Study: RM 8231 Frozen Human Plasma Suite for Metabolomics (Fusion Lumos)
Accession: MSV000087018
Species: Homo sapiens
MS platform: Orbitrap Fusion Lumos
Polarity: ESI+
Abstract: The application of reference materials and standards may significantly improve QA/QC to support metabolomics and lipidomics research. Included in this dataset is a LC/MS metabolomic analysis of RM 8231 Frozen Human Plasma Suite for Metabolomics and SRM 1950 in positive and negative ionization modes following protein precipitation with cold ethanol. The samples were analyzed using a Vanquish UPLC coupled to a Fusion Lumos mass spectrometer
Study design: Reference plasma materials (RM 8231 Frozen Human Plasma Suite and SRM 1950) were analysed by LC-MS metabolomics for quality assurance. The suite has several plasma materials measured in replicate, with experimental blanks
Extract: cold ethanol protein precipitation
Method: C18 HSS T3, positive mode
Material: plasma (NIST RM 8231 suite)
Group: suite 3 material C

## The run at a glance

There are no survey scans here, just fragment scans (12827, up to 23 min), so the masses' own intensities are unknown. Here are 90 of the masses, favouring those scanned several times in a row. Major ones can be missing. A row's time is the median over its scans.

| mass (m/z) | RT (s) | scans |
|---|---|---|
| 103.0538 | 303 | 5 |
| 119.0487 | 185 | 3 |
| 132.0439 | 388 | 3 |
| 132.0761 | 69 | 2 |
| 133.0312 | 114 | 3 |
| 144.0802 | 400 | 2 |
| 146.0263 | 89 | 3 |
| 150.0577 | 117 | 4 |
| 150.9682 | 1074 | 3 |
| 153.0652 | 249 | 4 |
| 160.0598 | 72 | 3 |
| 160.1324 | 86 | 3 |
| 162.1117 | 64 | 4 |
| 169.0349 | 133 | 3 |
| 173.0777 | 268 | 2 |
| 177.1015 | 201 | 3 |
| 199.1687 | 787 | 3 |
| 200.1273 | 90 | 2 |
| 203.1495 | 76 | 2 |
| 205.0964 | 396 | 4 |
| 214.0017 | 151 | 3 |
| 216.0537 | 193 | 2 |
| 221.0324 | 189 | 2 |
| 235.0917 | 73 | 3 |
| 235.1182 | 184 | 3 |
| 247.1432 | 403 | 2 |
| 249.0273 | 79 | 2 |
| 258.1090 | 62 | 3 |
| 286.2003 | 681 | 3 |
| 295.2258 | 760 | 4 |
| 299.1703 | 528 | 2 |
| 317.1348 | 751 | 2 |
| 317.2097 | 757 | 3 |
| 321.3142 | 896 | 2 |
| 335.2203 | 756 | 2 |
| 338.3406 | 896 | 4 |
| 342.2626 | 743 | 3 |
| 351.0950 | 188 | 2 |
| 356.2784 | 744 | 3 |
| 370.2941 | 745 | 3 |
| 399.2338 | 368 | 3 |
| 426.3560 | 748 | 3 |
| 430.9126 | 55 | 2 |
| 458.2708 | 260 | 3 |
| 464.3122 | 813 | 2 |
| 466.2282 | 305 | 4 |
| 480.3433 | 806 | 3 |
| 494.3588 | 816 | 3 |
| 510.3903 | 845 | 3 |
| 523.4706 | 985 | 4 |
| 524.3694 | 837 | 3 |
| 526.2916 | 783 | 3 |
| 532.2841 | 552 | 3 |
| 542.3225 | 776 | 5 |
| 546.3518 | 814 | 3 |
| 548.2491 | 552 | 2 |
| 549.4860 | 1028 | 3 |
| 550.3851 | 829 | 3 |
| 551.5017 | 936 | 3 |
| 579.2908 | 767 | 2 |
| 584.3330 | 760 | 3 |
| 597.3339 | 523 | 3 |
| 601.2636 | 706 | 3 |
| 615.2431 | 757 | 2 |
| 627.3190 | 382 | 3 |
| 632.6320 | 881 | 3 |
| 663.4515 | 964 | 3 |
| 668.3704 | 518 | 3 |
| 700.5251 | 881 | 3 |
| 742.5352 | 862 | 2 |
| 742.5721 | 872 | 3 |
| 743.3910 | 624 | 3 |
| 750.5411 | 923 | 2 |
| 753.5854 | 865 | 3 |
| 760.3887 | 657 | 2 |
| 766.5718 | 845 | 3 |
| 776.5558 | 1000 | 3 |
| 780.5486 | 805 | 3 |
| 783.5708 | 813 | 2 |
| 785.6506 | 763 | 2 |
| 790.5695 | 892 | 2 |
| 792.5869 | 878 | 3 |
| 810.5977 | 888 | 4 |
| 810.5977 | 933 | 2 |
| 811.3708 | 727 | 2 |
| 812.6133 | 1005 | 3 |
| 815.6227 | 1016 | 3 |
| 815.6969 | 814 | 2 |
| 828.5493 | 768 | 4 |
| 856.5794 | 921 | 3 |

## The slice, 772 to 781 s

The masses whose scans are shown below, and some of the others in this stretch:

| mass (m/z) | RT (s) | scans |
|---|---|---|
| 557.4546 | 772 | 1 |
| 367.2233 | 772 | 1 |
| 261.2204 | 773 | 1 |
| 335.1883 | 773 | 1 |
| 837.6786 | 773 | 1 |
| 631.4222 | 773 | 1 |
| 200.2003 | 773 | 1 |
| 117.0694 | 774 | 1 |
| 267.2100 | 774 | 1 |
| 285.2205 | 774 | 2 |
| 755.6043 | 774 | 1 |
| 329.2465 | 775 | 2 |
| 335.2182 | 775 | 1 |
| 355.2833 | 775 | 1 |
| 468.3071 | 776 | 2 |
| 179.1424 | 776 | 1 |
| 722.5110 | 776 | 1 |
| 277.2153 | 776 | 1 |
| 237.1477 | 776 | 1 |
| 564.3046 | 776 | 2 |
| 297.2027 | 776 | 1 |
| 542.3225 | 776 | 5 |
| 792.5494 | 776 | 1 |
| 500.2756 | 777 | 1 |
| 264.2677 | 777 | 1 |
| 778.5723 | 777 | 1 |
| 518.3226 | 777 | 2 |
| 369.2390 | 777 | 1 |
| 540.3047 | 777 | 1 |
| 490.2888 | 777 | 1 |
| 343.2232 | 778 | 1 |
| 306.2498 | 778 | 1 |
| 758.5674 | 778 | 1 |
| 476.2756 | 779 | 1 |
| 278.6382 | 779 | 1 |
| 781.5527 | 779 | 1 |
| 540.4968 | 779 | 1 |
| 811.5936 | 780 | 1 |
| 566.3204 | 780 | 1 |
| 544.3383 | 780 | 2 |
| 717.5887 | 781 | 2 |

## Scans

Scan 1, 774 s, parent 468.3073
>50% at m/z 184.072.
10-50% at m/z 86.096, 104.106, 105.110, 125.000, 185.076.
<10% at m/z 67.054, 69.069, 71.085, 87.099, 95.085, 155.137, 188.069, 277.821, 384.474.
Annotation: Level 3: LPC 14:0 | C22H46NO7P | [M+H]+.
Assigned peaks: 67.054 = C5H7+; 69.069 = C5H9+; 71.085 = C5H11+; 86.096 = C5H12N+; 95.085 = C7H11+; 104.106 = C5H14NO+; 125.000 = C2H6O4P+; 184.072 = C5H15NO4P+; 188.069 = C11H10NO2+

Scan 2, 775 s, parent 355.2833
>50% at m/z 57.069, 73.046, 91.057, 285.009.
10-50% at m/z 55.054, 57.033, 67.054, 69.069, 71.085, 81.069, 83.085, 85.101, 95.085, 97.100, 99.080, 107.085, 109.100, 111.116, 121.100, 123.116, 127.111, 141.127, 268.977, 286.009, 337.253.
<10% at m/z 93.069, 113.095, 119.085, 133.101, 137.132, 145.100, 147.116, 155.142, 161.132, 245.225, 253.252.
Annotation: Ion C21H39O4+, likely [M+H]+ of C21H38O4; structure open.
Assigned peaks: 55.054 = C4H7+; 57.033 = C3H5O+; 57.069 = C4H9+; 67.054 = C5H7+; 69.069 = C5H9+; 71.085 = C5H11+; 81.069 = C6H9+; 83.085 = C6H11+; 85.101 = C6H13+; 93.069 = C7H9+; 95.085 = C7H11+; 97.100 = C7H13+; 99.080 = C6H11O+; 107.085 = C8H11+; 109.100 = C8H13+; 111.116 = C8H15+; 113.095 = C7H13O+; 119.085 = C9H11+; 121.100 = C9H13+; 123.116 = C9H15+; 127.111 = C8H15O+; 133.101 = C10H13+; 137.132 = C10H17+; 141.127 = C9H17O+; 145.100 = C11H13+; 147.116 = C11H15+; 155.142 = C10H19O+; 161.132 = C12H17+; 245.225 = C18H29+

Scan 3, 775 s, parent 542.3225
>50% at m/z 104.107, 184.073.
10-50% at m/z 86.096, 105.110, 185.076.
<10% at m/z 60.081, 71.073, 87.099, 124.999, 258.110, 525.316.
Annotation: Lipid: LPC 20:5 (C28H48NO7P, [M+H]+).
Assigned peaks: 60.081 = C3H10N+; 86.096 = C5H12N+; 104.107 = C5H14NO+; 124.999 = C2H6O4P+; 184.073 = C5H15NO4P+

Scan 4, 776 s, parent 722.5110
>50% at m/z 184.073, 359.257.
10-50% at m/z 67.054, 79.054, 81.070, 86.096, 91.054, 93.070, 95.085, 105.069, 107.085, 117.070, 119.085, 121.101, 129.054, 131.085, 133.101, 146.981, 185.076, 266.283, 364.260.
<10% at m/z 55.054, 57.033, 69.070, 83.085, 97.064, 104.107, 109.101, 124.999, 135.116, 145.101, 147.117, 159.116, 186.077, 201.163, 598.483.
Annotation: Ion formula C41H73NO7P+; adduct and structure open. Likely class: Glycerophospholipids.
Assigned peaks: 55.054 = C4H7+; 57.033 = C3H5O+; 67.054 = C5H7+; 69.070 = C5H9+; 79.054 = C6H7+; 81.070 = C6H9+; 83.085 = C6H11+; 86.096 = C5H12N+; 91.054 = C7H7+; 93.070 = C7H9+; 95.085 = C7H11+; 97.064 = C6H9O+; 104.107 = C5H14NO+; 105.069 = C8H9+; 107.085 = C8H11+; 109.101 = C8H13+; 117.070 = C9H9+; 119.085 = C9H11+; 121.101 = C9H13+; 124.999 = C2H6O4P+; 129.054 = C6H9O3+; 131.085 = C10H11+; 133.101 = C10H13+; 135.116 = C10H15+; 145.101 = C11H13+; 147.117 = C11H15+; 159.116 = C12H15+; 184.073 = C5H15NO4P+; 201.163 = C15H21+; 359.257 = C23H35O3+; 364.260 = C25H34NO+

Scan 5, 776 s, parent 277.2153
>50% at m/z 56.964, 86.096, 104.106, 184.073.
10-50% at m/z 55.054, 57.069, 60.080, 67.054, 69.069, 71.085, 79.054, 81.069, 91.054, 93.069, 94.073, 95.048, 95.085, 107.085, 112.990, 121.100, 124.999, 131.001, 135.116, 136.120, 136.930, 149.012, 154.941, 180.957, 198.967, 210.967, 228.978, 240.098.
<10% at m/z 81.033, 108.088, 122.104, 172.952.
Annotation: Low-mass fragments fit 135.116 C10H15+, 121.100 C9H13+, 107.085 C8H11+, 95.085 C7H11+, 95.048 C6H7O+, 93.069 C7H9+, 91.054 C7H7+, 86.096 C5H12N+, 81.069 C6H9+, 81.033 C5H5O+, 79.054 C6H7+, 71.085 C5H11+, 69.069 C5H9+, 67.054 C5H7+, 60.080 C3H10N+, 57.069 C4H9+, 55.054 C4H7+. Formula: undetermined. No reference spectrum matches.

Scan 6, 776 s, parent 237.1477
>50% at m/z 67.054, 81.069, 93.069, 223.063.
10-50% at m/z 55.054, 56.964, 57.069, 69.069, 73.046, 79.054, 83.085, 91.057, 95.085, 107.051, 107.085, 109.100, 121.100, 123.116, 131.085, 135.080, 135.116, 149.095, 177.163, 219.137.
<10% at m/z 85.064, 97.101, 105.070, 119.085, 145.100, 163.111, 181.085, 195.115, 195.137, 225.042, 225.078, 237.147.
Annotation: Ion C14H21O3+, likely [M+H]+ of C14H20O3; structure open.
Candidates for C14H20O3 [M+H]+, with the chance of each: 3-[(E)-dec-1-enyl]furan-2,5-dione, CCCCCCCCC=CC1=CC(=O)OC1=O 10%; other 90%
Assigned peaks: 55.054 = C4H7+; 57.069 = C4H9+; 67.054 = C5H7+; 69.069 = C5H9+; 79.054 = C6H7+; 81.069 = C6H9+; 83.085 = C6H11+; 85.064 = C5H9O+; 93.069 = C7H9+; 95.085 = C7H11+; 97.101 = C7H13+; 105.070 = C8H9+; 107.085 = C8H11+; 109.100 = C8H13+; 119.085 = C9H11+; 121.100 = C9H13+; 123.116 = C9H15+; 131.085 = C10H11+; 135.080 = C9H11O+; 135.116 = C10H15+; 145.100 = C11H13+ (loss of C3H8O3); 149.095 = C10H13O+ (loss of C4H8O2); 163.111 = C11H15O+ (loss of C3H6O2); 181.085 = C10H13O3+ (loss of C4H8); 195.137 = C12H19O2+ (loss of C2H2O); 219.137 = C14H19O2+ (loss of H2O); 237.147 = C14H21O3+ (precursor)

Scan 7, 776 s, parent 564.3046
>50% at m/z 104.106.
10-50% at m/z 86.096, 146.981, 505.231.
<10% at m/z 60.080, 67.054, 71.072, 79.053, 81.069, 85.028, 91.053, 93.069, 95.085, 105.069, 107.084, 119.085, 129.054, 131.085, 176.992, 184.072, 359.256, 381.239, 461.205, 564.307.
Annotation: Appears at about the same time as scan 3, and the two masses fit one molecule, C28H48NO7P, as [M+H]+ there and [M+Na]+ here. Tentatively the lipid LPC 20:5 (C28H48NO7P, [M+Na]+).
Assigned peaks: 86.096 = C5H12N+; 104.106 = C5H14NO+; 146.981 = C2H5NaO4P+; 505.231 = C25H39NaO7P+ (loss of C3H9N); 564.307 = C28H48NNaO7P+ (precursor)

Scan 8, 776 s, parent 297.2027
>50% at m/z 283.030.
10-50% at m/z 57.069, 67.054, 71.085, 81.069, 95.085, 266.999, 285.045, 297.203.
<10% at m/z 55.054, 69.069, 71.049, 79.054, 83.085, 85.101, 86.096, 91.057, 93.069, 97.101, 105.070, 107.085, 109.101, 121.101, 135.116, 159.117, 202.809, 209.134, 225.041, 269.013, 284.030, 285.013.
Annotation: Ion C15H30NaO4+, likely [M+Na]+ of C15H30O4; structure open.

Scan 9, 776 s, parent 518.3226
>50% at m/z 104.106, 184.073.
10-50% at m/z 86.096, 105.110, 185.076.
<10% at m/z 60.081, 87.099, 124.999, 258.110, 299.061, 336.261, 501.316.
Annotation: [M+H]+ of LPC 18:3, C26H48NO7P (rule-based lipid annotation).
Assigned peaks: 60.081 = C3H10N+; 86.096 = C5H12N+; 104.106 = C5H14NO+; 124.999 = C2H6O4P+; 184.073 = C5H15NO4P+

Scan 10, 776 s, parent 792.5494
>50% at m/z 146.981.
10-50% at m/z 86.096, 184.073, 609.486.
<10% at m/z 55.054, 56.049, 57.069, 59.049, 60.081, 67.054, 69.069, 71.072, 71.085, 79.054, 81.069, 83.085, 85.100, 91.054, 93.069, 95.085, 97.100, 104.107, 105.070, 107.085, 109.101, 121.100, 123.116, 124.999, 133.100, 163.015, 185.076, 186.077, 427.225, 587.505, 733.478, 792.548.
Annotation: Tentative composition C43H80NNaO8P+. Likely class: Glycerophospholipids.
Assigned peaks: 57.069 = C4H9+; 67.054 = C5H7+; 71.085 = C5H11+; 81.069 = C6H9+; 86.096 = C5H12N+; 93.069 = C7H9+; 95.085 = C7H11+; 107.085 = C8H11+; 109.101 = C8H13+; 146.981 = C2H5NaO4P+; 609.486 = C40H65O4+; 792.548 = C43H80NNaO8P+ (precursor)

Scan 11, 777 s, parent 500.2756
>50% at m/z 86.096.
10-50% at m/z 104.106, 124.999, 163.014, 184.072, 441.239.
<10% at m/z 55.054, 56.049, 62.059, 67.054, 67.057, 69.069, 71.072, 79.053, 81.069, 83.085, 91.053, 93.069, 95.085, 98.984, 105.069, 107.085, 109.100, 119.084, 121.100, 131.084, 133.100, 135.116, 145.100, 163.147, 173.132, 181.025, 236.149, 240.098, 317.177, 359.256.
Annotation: Tentatively the lipid LPE 20:5 (C25H42NO7P, [M+H]+).
Assigned peaks: 67.054 = C5H7+; 79.053 = C6H7+; 81.069 = C6H9+; 86.096 = C5H12N+; 93.069 = C7H9+; 95.085 = C7H11+; 104.106 = C5H14NO+; 107.085 = C8H11+; 121.100 = C9H13+; 124.999 = C2H6O4P+; 163.014 = C5H8O4P+; 181.025 = C5H10O5P+; 184.072 = C5H15NO4P+

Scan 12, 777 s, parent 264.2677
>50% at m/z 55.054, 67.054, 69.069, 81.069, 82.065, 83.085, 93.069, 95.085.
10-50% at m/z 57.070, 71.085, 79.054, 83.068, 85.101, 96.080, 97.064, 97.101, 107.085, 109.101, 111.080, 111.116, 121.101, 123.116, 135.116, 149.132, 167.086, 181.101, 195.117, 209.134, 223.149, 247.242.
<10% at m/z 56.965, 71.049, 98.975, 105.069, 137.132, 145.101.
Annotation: Ion formula C18H34N+; adduct and structure open.
Assigned peaks: 55.054 = C4H7+; 57.070 = C4H9+; 67.054 = C5H7+; 69.069 = C5H9+; 71.085 = C5H11+; 79.054 = C6H7+; 81.069 = C6H9+; 82.065 = C5H8N+; 83.085 = C6H11+; 85.101 = C6H13+; 93.069 = C7H9+; 95.085 = C7H11+; 96.080 = C6H10N+; 97.101 = C7H13+; 105.069 = C8H9+; 107.085 = C8H11+; 109.101 = C8H13+; 111.116 = C8H15+; 121.101 = C9H13+; 123.116 = C9H15+; 135.116 = C10H15+; 137.132 = C10H17+; 149.132 = C11H17+

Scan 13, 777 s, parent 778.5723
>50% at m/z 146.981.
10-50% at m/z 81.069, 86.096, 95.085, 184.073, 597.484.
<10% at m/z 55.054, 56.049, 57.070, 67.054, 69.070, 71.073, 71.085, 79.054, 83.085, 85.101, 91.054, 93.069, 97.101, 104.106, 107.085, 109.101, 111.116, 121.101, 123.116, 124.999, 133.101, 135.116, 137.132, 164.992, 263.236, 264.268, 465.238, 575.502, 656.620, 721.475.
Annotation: Tentative composition C45H81NO7P+. A better scan would help confirm this.
Assigned peaks: 55.054 = C4H7+; 57.070 = C4H9+; 67.054 = C5H7+; 69.070 = C5H9+; 81.069 = C6H9+; 83.085 = C6H11+; 86.096 = C5H12N+; 95.085 = C7H11+; 97.101 = C7H13+; 109.101 = C8H13+; 184.073 = C5H15NO4P+; 597.484 = C39H65O4+

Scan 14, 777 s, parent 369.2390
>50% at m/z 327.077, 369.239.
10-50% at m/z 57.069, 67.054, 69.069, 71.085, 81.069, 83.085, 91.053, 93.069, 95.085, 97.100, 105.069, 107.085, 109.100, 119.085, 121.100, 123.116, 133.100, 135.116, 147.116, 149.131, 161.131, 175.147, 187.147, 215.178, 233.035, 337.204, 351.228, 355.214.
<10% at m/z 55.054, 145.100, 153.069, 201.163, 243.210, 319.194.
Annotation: Ion C22H34NaO3+, likely [M+Na]+ of C22H34O3; structure open.
Assigned peaks: 55.054 = C4H7+; 57.069 = C4H9+; 67.054 = C5H7+; 69.069 = C5H9+; 71.085 = C5H11+; 81.069 = C6H9+; 83.085 = C6H11+; 91.053 = C7H7+; 93.069 = C7H9+; 95.085 = C7H11+; 97.100 = C7H13+; 105.069 = C8H9+; 107.085 = C8H11+; 109.100 = C8H13+; 119.085 = C9H11+; 121.100 = C9H13+; 123.116 = C9H15+; 133.100 = C10H13+; 135.116 = C10H15+; 145.100 = C11H13+; 147.116 = C11H15+; 149.131 = C11H17+; 153.069 = C12H9+; 161.131 = C12H17+; 175.147 = C13H19+; 187.147 = C14H19+; 201.163 = C15H21+; 215.178 = C16H23+; 243.210 = C18H27+; 351.228 = C22H32NaO2+ (loss of H2O); 369.239 = C22H34NaO3+ (precursor)

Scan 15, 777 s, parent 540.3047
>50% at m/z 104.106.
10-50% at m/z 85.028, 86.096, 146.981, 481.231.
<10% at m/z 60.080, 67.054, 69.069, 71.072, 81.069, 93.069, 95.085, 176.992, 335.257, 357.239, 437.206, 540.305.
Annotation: Appears at about the same time as scan 9, and together they fit one molecule, C26H48NO7P, as [M+H]+ there and [M+Na]+ here. That would make the ion C26H48NNaO7P+.
Assigned peaks: 60.080 = C3H10N+; 85.028 = C4H5O2+; 86.096 = C5H12N+; 104.106 = C5H14NO+; 146.981 = C2H5NaO4P+; 540.305 = C26H48NNaO7P+ (precursor)

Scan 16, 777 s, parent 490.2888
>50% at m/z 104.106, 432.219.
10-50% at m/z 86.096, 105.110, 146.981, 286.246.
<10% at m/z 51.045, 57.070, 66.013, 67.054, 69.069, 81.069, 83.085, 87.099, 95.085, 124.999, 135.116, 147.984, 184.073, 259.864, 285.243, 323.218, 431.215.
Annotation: Comes out with scan 1, and the two masses fit one molecule, C22H46NO7P, as [M+H]+ there and [M+Na]+ here. Tentatively the lipid LPC 14:0 (C22H46NO7P, [M+Na]+).
Assigned peaks: 69.069 = C5H9+; 86.096 = C5H12N+; 95.085 = C7H11+; 104.106 = C5H14NO+; 146.981 = C2H5NaO4P+; 431.215 = C19H37NaO7P+ (loss of C3H9N)

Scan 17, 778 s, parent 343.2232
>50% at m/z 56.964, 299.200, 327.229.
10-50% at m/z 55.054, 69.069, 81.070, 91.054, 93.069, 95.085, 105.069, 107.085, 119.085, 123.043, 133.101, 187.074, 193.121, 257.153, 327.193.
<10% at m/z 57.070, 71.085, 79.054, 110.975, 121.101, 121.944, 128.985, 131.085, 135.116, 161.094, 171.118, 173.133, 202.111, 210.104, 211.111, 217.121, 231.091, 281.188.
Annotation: Tentative composition C20H32NaO3+. A better scan would help confirm this.

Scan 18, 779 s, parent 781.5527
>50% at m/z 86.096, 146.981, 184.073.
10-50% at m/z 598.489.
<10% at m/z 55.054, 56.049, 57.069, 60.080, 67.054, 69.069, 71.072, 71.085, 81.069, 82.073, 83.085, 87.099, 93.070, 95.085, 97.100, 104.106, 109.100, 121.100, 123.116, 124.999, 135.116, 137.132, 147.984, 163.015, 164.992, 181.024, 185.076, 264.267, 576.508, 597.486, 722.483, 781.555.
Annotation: Tentatively the lipid PC 34:2 (C42H80NO8P, [M+Na]+). What was isolated is the M+1 isotope of that ion.

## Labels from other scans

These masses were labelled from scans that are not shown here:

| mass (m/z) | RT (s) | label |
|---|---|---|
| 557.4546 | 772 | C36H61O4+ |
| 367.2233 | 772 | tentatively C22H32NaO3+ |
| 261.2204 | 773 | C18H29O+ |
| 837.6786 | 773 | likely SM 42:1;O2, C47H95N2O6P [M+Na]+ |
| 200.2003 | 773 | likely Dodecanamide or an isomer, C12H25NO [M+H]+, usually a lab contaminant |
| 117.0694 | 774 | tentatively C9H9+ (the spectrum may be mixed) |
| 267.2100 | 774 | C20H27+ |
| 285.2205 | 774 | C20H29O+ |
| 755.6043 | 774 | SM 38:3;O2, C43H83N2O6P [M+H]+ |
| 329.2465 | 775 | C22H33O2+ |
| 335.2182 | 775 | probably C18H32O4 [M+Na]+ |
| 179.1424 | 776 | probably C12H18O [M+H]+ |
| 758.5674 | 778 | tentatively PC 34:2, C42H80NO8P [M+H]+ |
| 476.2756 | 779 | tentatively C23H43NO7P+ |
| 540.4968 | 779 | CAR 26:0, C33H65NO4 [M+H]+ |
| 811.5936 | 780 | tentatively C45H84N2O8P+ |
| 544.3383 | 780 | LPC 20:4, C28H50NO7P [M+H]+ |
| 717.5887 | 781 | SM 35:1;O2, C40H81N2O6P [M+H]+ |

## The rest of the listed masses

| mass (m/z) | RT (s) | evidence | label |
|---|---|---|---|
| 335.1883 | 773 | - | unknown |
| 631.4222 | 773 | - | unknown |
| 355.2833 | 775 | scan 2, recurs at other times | probably C21H38O4 [M+H]+ (perhaps background, or a peak's tail) |
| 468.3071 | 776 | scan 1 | LPC 14:0, C22H46NO7P [M+H]+ |
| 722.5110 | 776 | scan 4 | C41H73NO7P+ |
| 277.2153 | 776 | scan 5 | unknown |
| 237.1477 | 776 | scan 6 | probably C14H20O3 [M+H]+ |
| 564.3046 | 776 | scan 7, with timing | probably [M+Na]+ of the molecule that gives 542.3225 (LPC 20:5) |
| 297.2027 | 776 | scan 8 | probably C15H30O4 [M+Na]+ |
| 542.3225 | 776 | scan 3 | LPC 20:5, C28H48NO7P [M+H]+ |
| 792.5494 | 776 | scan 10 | tentatively C43H80NNaO8P+ |
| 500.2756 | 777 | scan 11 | tentatively LPE 20:5, C25H42NO7P [M+H]+ |
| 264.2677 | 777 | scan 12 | C18H34N+ |
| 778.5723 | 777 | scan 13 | tentatively C45H81NO7P+ |
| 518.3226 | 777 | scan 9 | LPC 18:3, C26H48NO7P [M+H]+ |
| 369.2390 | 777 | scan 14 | probably C22H34O3 [M+Na]+ |
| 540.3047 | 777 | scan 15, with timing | probably [M+Na]+ of the molecule that gives 518.3226 (LPC 18:3) |
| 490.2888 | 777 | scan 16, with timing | probably [M+Na]+ of the molecule that gives 468.3071 (LPC 14:0) |
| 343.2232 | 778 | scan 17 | tentatively C20H32NaO3+ |
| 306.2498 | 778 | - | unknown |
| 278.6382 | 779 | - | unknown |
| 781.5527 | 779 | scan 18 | perhaps an isotope peak of C42H80NNaO8P+ |
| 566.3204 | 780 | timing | probably [M+Na]+ of the molecule that gives 544.3383 (LPC 20:4) |

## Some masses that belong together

- At 776 s, 2 masses probably come from one molecule, LPC 14:0 (C22H46NO7P): 468.3071 [M+H]+ and 490.2888 [M+Na]+.
- At 776 s, 2 masses probably come from one molecule, LPC 20:5 (C28H48NO7P): 542.3225 [M+H]+ and 564.3046 [M+Na]+.
- At 777 s, 2 masses probably come from one molecule, LPC 18:3 (C26H48NO7P): 518.3226 [M+H]+ and 540.3047 [M+Na]+.
- At 780 s, 2 masses probably come from one molecule, LPC 20:4 (C28H50NO7P): 544.3383 [M+H]+ and 566.3204 [M+Na]+.